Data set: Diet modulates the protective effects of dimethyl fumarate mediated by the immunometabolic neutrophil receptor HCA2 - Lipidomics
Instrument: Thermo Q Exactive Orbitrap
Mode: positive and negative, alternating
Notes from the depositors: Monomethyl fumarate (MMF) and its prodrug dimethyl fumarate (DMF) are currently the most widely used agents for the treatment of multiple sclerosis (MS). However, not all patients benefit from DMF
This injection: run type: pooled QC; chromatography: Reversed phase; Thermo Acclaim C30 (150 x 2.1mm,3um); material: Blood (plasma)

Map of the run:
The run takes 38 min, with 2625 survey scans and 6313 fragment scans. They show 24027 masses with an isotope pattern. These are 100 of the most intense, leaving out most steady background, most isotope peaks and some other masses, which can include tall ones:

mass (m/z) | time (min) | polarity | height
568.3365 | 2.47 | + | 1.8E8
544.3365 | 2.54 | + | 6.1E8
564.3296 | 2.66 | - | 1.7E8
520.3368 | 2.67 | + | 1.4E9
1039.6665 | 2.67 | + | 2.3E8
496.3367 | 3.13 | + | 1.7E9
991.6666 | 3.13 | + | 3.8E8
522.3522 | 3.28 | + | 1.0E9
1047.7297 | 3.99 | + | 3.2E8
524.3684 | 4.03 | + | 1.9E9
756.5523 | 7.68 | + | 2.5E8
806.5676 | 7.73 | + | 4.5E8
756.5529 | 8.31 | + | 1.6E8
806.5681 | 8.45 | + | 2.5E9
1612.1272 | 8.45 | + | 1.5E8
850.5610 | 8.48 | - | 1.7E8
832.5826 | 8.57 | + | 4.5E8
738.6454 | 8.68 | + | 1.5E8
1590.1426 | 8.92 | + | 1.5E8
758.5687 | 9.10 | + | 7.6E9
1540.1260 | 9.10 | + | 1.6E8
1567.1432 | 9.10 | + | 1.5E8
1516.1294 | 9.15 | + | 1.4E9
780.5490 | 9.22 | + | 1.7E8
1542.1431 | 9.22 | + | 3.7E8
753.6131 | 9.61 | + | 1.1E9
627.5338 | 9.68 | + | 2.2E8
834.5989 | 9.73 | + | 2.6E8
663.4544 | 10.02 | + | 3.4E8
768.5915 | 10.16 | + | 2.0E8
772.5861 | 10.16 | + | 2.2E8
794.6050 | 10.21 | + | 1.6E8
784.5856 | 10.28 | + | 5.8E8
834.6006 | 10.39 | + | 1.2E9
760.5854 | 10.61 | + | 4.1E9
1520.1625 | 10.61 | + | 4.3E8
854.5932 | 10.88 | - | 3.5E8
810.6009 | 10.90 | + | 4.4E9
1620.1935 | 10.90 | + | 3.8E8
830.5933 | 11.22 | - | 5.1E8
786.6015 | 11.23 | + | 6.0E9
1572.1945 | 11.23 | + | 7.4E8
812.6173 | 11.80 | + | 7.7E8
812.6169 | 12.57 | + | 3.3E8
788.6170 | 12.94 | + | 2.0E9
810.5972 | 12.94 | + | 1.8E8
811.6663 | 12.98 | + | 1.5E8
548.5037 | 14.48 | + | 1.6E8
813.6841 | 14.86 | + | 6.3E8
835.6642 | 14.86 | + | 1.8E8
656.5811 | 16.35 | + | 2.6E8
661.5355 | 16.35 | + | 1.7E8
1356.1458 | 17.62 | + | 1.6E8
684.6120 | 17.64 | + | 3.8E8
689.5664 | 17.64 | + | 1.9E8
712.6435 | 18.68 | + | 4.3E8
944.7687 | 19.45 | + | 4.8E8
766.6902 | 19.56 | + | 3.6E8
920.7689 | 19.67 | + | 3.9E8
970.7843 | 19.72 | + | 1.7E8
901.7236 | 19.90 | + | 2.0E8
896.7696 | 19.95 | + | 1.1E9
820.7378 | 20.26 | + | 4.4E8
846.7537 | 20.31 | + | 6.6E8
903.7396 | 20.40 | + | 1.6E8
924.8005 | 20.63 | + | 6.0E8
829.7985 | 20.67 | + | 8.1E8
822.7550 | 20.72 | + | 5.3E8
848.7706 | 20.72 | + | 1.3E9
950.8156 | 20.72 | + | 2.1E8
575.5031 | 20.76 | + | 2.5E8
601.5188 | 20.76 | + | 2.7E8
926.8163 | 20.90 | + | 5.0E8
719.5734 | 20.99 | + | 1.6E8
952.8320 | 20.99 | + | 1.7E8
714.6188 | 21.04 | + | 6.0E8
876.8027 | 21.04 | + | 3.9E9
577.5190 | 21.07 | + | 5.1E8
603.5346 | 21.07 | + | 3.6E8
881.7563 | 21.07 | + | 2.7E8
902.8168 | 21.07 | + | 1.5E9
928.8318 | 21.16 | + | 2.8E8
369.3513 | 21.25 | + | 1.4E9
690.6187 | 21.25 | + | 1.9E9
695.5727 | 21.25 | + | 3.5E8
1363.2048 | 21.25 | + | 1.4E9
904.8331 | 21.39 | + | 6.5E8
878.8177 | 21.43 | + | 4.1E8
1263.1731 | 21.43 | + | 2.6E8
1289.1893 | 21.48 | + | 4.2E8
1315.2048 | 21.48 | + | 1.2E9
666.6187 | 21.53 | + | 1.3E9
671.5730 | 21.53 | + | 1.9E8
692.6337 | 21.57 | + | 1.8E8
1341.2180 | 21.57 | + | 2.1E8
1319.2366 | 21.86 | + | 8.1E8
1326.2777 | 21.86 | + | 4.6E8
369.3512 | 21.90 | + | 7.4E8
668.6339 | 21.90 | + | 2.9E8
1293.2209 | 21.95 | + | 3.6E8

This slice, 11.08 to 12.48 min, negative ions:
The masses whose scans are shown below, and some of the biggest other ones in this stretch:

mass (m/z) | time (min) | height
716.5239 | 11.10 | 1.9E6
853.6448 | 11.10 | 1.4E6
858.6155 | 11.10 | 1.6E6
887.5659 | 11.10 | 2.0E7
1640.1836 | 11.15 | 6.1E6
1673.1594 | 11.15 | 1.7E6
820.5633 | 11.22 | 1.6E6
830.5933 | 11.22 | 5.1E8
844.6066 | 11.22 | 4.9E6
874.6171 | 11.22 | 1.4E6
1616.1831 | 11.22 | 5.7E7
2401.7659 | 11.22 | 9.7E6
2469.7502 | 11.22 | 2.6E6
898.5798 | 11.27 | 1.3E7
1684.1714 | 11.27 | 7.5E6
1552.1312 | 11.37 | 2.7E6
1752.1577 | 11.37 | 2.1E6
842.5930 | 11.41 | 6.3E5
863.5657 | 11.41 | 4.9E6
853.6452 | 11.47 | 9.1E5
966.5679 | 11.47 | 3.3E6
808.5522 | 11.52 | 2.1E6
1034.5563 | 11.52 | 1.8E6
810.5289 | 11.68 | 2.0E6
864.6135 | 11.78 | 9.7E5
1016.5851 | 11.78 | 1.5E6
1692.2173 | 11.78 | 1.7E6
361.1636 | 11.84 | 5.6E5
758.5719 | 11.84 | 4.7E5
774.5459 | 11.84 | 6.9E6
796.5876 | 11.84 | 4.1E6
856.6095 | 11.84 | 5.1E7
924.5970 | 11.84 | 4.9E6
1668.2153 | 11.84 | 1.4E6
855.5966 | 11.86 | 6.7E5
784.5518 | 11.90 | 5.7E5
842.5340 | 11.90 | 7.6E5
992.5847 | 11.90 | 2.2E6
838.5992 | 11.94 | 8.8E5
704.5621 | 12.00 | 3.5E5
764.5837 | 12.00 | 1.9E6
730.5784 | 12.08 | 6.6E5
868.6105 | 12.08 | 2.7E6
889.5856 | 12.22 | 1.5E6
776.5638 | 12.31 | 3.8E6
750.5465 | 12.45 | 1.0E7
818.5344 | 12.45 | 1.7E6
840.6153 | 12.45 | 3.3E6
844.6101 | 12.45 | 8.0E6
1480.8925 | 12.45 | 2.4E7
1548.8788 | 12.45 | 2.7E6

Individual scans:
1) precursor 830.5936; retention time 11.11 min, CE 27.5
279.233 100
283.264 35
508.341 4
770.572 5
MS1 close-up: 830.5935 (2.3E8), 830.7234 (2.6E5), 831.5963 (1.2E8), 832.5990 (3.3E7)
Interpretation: [M+HCOO]- of PC 18:0_18:2, C44H84NO8P (rule-based lipid annotation).
Assigned peaks:
  m/z 279.233 C18H31O2-
  m/z 283.264 C18H35O2-
  m/z 508.341 C25H51NO7P-
  m/z 770.572 C43H81NO8P-

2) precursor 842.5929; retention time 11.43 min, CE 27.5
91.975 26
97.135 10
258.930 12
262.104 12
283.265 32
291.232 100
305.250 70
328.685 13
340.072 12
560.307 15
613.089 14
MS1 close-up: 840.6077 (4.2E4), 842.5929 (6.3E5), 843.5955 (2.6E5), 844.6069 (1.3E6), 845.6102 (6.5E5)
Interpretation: Tentative composition C46H85NO10P-. Estimated probability 0.85. Likely class: Glycerophospholipids.
Assigned peaks:
  m/z 283.265 C18H35O2-
  m/z 291.232 C19H31O2-
  m/z 305.250 C20H33O2-

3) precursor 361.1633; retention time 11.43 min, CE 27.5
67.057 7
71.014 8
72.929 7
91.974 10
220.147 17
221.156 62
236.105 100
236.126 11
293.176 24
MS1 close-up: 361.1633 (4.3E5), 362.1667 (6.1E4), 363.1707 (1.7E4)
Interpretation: Mass differences fit C2H8NO4P to 220.147. By mass alone: 71.014 C3H3O2-, 67.057 C5H7-. Ranked ion formulas (unconfirmed): C20H25O6-, score 0.48.

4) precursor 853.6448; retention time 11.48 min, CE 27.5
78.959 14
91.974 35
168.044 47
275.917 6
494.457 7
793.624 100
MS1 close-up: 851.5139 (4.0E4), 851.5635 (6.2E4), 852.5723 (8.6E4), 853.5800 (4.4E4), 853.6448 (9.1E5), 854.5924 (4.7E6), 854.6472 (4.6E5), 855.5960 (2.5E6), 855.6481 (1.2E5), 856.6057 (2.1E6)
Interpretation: Likely the lipid SM 42:4;O2 (C47H89N2O6P, [M+HCOO]-). Estimated probability 0.88.
Assigned peaks:
  m/z 78.959 O3P-
  m/z 168.044 C4H11NO4P-
  m/z 494.457 C31H60NO3-
  m/z 793.624 C46H86N2O6P-

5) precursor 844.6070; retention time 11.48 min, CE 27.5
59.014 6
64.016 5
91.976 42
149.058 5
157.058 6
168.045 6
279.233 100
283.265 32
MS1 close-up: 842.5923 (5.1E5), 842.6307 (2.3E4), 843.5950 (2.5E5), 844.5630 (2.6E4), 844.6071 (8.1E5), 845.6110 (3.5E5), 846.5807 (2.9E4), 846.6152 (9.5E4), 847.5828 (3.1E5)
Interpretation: A weak lead: PC 36:2, C44H84NO8P, [M+CH3COO]-. Estimated probability 0.65.
Assigned peaks:
  m/z 59.014 C2H3O2-
  m/z 168.045 C4H11NO4P-
  m/z 279.233 C18H31O2-
  m/z 283.265 C18H35O2-

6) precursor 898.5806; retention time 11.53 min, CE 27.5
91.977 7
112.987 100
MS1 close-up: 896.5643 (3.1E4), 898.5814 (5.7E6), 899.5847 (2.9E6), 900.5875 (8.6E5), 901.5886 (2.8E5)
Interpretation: This mass peaks at the same time as that of scan 1, and the two masses fit one molecule, C44H84NO8P, as [M+HCOO]- there and [M+HCOO+HCOONa]- here. So this ion is probably C46H86NNaO12P-.

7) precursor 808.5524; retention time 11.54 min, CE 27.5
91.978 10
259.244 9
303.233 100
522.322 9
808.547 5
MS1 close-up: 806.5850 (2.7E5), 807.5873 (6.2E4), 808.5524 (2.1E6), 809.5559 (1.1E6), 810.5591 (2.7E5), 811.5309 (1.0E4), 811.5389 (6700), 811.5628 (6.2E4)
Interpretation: Ion C45H79NO9P-, likely [M-H]- of C45H80NO9P; structure open. Estimated probability 0.83. Likely class: Glycerophospholipids.
Structure candidates for C45H80NO9P [M-H]-, most likely first:
  CCCCCC=CCC=CCC=CCC=CCCCC(=O)OC(COC(C)=O)COP(=O)(O)OCCNC(=O)CCCCCCCCCCCCCCCCC 19%
  CCCCCC=CCC=CCC=CCC=CCCCC(=O)OCC(COP(=O)(O)OCCNC(=O)CCCCCCCCCCCCCCCCC)OC(C)=O 12%
  CCCCCC=CCC=CCC=CCC=CCCCC(=O)OCC(COP(=O)(O)OCCNC(=O)CCCCCCC)OC(=O)CCCCCCCCCCC 3%
  CCCCCC=CCC=CCC=CCC=CCCCC(=O)OCC(COP(=O)(O)OCCNC(=O)CCCCC)OC(=O)CCCCCCCCCCCCC 3%
  none of these 63%
Assigned peaks:
  m/z 259.244 C19H31-
  m/z 303.233 C20H31O2-
  m/z 522.322 C25H49NO8P-
  m/z 808.547 precursor

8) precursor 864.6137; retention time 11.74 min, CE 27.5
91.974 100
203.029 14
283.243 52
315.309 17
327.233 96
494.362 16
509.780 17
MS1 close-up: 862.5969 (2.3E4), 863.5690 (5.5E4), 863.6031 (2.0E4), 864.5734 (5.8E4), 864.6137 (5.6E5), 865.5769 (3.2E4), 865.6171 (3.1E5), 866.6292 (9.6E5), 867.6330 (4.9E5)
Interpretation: A weak lead: PC O-40:6, C48H86NO7P, [M+HCOO]-. This scan alone may not settle the call. Estimated probability 0.66.
Assigned peaks:
  m/z 283.243 C21H31-
  m/z 315.309 C23H39-

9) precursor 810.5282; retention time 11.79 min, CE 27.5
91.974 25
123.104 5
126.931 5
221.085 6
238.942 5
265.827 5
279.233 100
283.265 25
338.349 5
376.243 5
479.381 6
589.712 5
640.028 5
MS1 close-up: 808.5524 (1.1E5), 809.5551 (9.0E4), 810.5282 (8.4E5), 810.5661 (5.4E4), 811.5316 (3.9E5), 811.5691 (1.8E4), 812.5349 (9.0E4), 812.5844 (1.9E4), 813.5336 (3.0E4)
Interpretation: Likely the lipid PS 38:4 (C44H78NO10P, [M-H]-). Estimated probability 0.79.
Assigned peaks:
  m/z 279.233 C18H31O2-
  m/z 283.265 C18H35O2-

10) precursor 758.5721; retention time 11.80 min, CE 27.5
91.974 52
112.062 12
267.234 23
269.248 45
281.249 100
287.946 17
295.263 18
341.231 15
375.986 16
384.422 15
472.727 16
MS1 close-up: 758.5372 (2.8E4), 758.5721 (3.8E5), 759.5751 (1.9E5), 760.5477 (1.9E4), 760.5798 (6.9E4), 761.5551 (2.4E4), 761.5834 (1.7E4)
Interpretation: Ion C42H81NO8P-, likely [M-H]- of C42H82NO8P; structure open. Estimated probability 0.91. Likely class: Glycerophospholipids.
Assigned peaks:
  m/z 267.234 C17H31O2-
  m/z 269.248 C17H33O2-
  m/z 281.249 C18H33O2-
  m/z 295.263 C19H35O2-
  m/z 341.231 C26H29-
  m/z 384.422 C25H54NO-

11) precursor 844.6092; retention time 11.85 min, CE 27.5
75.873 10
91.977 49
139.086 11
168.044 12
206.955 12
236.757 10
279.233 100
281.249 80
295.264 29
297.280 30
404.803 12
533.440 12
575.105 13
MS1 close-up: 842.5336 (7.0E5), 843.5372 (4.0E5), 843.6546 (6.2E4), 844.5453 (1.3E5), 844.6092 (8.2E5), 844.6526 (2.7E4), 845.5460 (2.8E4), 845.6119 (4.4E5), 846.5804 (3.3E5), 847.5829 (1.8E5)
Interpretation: Tentative composition C46H87NO10P-. Estimated probability 0.66.
Assigned peaks:
  m/z 168.044 C4H11NO4P-
  m/z 279.233 C18H31O2-
  m/z 281.249 C18H33O2-
  m/z 295.264 C19H35O2-
  m/z 297.280 C19H37O2-

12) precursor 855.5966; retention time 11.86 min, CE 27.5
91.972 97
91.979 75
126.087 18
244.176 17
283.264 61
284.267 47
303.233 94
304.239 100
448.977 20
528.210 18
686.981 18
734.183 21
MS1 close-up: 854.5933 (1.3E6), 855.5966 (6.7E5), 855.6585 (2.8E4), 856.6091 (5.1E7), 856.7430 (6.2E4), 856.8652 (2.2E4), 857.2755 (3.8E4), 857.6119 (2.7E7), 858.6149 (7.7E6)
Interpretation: Ion formula C47H85NO10P-; adduct and structure open. The selected precursor is its M+1 isotope peak.

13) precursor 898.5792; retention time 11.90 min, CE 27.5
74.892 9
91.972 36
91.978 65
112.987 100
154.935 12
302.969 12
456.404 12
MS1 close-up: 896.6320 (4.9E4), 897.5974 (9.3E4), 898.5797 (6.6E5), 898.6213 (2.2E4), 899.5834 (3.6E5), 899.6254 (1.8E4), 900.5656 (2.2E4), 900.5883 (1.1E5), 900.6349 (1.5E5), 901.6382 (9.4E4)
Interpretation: This mass peaks at the same time as that of scan 1, and together they fit one molecule, C44H84NO8P, as [M+HCOO]- there and [M+HCOO+HCOONa]- here. That would make the ion C46H86NNaO12P-.
Assigned peaks:
  m/z 456.404 C27H54NO4-

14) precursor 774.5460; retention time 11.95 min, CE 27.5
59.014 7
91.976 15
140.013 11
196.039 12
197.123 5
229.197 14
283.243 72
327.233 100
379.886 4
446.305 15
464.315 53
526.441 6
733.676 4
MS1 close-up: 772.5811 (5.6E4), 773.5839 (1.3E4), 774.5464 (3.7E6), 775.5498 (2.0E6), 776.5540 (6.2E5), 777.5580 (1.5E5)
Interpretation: A weak lead: PE O-40:7, C45H78NO7P, [M-H]-. Estimated probability 0.56.
Assigned peaks:
  m/z 59.014 C2H3O2-
  m/z 196.039 C5H11NO5P-
  m/z 229.197 C17H25-
  m/z 283.243 C21H31-
  m/z 446.305 C23H45NO5P-
  m/z 526.441 C31H61NO3P-

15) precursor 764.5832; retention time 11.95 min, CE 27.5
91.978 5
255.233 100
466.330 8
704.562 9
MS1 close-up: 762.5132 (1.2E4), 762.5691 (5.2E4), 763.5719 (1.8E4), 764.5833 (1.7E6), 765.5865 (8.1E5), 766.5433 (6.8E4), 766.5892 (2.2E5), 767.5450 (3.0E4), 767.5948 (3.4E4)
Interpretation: Ion C41H83NO9P-, likely [M+HCOO]- of C40H82NO7P; structure open. Estimated probability 0.96. Likely class: Glycerophospholipids.
Assigned peaks:
  m/z 255.233 C16H31O2-
  m/z 466.330 C23H49NO6P-
  m/z 704.562 C39H79NO7P-

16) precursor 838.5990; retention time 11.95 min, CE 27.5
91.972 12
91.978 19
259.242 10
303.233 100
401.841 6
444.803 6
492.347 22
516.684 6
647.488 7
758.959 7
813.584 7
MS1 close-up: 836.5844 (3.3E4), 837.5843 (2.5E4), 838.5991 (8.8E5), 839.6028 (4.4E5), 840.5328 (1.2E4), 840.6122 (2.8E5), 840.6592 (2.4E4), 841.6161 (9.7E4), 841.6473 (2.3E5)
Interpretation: Ion C47H85NO9P-, likely [M+HCOO]- of C46H84NO7P; structure open. Estimated probability 0.77. Likely class: Glycerophospholipids.
Assigned peaks:
  m/z 259.242 C19H31-
  m/z 303.233 C20H31O2-
  m/z 492.347 C25H51NO6P-

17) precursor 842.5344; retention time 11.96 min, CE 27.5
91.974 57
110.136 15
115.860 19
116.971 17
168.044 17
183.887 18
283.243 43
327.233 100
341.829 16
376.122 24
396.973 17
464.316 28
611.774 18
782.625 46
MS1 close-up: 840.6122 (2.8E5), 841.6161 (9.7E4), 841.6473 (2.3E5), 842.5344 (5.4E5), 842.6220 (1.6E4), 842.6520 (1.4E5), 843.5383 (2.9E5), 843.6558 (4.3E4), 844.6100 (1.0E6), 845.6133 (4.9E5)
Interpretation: Appears at about the same time as scan 14, and together they fit one molecule, C45H78NO7P, as [M-H]- there and [M-H+HCOONa]- here. Likely the lipid PE O-40:7 (C45H78NO7P, [M-H+HCOONa]-). Another ion of the same compound would help confirm this. Estimated probability 0.76.

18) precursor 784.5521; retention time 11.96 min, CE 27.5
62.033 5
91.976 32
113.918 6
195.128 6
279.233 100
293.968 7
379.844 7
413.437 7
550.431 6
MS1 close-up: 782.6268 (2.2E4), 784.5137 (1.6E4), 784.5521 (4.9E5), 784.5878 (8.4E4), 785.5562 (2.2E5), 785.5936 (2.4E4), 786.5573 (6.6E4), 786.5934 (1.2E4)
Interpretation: Tentatively CCCCCC=CCC=CCCCCCCCC(=O)OC(COC(=O)CCCCCCCCCCCCCCC)COP(=O)(O)OCCNC(=O)CCC or a related isomer (C43H80NO9P, [M-H]-). This scan alone may not settle the call. Estimated probability 0.51.
Structure candidates for C43H80NO9P [M-H]-, most likely first:
  CCCCCC=CCC=CCCCCCCCC(=O)OC(COC(=O)CCCCCCCCCCCCCCC)COP(=O)(O)OCCNC(=O)CCC 4%
  CCCCCC=CCC=CCCCCCCCC(=O)OC(COC(C)=O)COP(=O)(O)OCCNC(=O)CCCCCCCCCCCCCCCCC 4%
  CCCCCC=CCC=CCCCCCCCC(=O)OCC(COP(=O)(O)OCCNC(=O)CCCCCCCCCCCCCCCCC)OC(C)=O 3%
  none of these 89%
Assigned peaks:
  m/z 279.233 C18H31O2-
  m/z 413.437 C27H57O2-

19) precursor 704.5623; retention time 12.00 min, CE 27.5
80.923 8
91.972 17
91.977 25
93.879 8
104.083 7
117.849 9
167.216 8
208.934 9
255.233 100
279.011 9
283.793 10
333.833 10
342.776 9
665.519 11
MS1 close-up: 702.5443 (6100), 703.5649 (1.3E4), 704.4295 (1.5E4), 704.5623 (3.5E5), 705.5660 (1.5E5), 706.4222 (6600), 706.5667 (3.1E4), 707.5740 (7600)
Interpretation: Ion C39H79NO7P-, likely [M-H]- of C39H80NO7P; structure open. Estimated probability 0.91. Likely class: Glycerophospholipids. This scan alone may not settle the call.
Assigned peaks:
  m/z 255.233 C16H31O2-

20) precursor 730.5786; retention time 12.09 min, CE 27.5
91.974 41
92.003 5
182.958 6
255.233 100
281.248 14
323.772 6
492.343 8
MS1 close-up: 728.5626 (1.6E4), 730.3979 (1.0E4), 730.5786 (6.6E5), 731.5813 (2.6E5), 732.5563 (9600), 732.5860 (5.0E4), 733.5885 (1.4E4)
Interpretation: Ion C41H81NO7P-, likely [M-H]- of C41H82NO7P; structure open. Estimated probability 0.87. Likely class: Glycerophospholipids. This scan alone may not settle the call.
Assigned peaks:
  m/z 255.233 C16H31O2-
  m/z 281.248 C18H33O2-

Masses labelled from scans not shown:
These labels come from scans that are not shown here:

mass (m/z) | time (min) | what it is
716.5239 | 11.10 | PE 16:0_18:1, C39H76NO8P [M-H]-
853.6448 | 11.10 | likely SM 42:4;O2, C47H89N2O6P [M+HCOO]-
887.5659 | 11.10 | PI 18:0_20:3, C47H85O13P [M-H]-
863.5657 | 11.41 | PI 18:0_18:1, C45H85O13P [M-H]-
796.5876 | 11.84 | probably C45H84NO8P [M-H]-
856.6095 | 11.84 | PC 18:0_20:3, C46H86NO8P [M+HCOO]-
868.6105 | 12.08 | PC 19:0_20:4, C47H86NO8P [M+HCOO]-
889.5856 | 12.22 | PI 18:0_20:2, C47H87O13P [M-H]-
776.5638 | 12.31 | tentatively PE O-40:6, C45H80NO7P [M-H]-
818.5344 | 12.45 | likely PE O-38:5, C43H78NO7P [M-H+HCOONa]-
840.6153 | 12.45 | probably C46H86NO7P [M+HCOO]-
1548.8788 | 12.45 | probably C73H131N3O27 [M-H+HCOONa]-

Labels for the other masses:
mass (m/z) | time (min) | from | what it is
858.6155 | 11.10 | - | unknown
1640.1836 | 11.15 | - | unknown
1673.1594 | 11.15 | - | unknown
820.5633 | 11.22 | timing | probably [M+Cl]- of the molecule that gives 830.5933 (PC 18:0_18:2)
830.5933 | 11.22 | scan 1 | PC 18:0_18:2, C44H84NO8P [M+HCOO]-
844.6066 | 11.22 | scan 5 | tentatively PC 36:2, C44H84NO8P [M+CH3COO]-
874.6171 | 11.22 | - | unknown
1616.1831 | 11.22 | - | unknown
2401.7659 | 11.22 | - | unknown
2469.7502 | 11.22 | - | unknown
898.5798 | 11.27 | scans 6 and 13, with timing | probably [M+HCOO+HCOONa]- of the molecule that gives 830.5933 (PC 18:0_18:2)
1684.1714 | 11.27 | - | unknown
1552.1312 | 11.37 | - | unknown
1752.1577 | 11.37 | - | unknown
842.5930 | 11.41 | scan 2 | tentatively C46H85NO10P-
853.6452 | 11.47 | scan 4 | likely SM 42:4;O2, C47H89N2O6P [M+HCOO]-
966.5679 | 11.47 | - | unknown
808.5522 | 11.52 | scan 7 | probably C45H80NO9P [M-H]-
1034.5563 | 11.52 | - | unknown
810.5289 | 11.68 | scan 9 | likely PS 38:4, C44H78NO10P [M-H]-
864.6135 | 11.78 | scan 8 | tentatively PC O-40:6, C48H86NO7P [M+HCOO]-
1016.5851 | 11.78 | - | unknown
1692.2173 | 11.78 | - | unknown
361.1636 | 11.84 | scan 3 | unknown
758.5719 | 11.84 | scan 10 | probably C42H82NO8P [M-H]-
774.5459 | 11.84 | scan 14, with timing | probably [M-H]- of the molecule that gives 842.5340 (likely PE O-40:7)
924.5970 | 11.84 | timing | probably [M+HCOO+HCOONa]- of the molecule that gives 856.6095 (PC 18:0_20:3)
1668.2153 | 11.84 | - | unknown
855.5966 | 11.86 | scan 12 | perhaps an isotope peak of C47H85NO10P-
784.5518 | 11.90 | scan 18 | tentatively CCCCCC=CCC=CCCCCCCCC(=O)OC(COC(=O)CCCCCCCCCCCCCCC)COP(=O)(O)OCCNC(=O)CCC or an isomer, C43H80NO9P [M-H]-
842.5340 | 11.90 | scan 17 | likely PE O-40:7, C45H78NO7P [M-H+HCOONa]-
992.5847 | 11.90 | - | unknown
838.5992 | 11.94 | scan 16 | probably C46H84NO7P [M+HCOO]-
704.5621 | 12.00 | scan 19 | probably C39H80NO7P [M-H]-
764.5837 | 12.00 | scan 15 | probably C40H82NO7P [M+HCOO]-
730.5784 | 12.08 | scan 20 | probably C41H82NO7P [M-H]-
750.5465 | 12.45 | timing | probably [M-H]- of the molecule that gives 818.5344 (likely PE O-38:5)
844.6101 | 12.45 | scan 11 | tentatively C46H87NO10P-
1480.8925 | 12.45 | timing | probably [M-H]- of the molecule that gives 1548.8788 (C73H131N3O27)

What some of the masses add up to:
- At 11.22 min, 3 masses probably come from one molecule, PC 18:0_18:2 (C44H84NO8P): 830.5933 [M+HCOO]-, 820.5633 [M+Cl]- and 898.5798 [M+HCOO+HCOONa]-.
- At 11.84 min, 2 masses probably come from one molecule, PC 18:0_20:3 (C46H86NO8P): 856.6095 [M+HCOO]- and 924.5970 [M+HCOO+HCOONa]-.
- At 11.90 min, 2 masses probably come from one molecule, likely PE O-40:7 (C45H78NO7P): 842.5340 [M-H+HCOONa]- and 774.5459 [M-H]-.
- At 12.45 min, 2 masses probably come from one molecule, likely PE O-38:5 (C43H78NO7P): 818.5344 [M-H+HCOONa]- and 750.5465 [M-H]-.
- At 12.45 min, 2 masses probably come from one molecule, C73H131N3O27: 1548.8788 [M-H+HCOONa]- and 1480.8925 [M-H]-.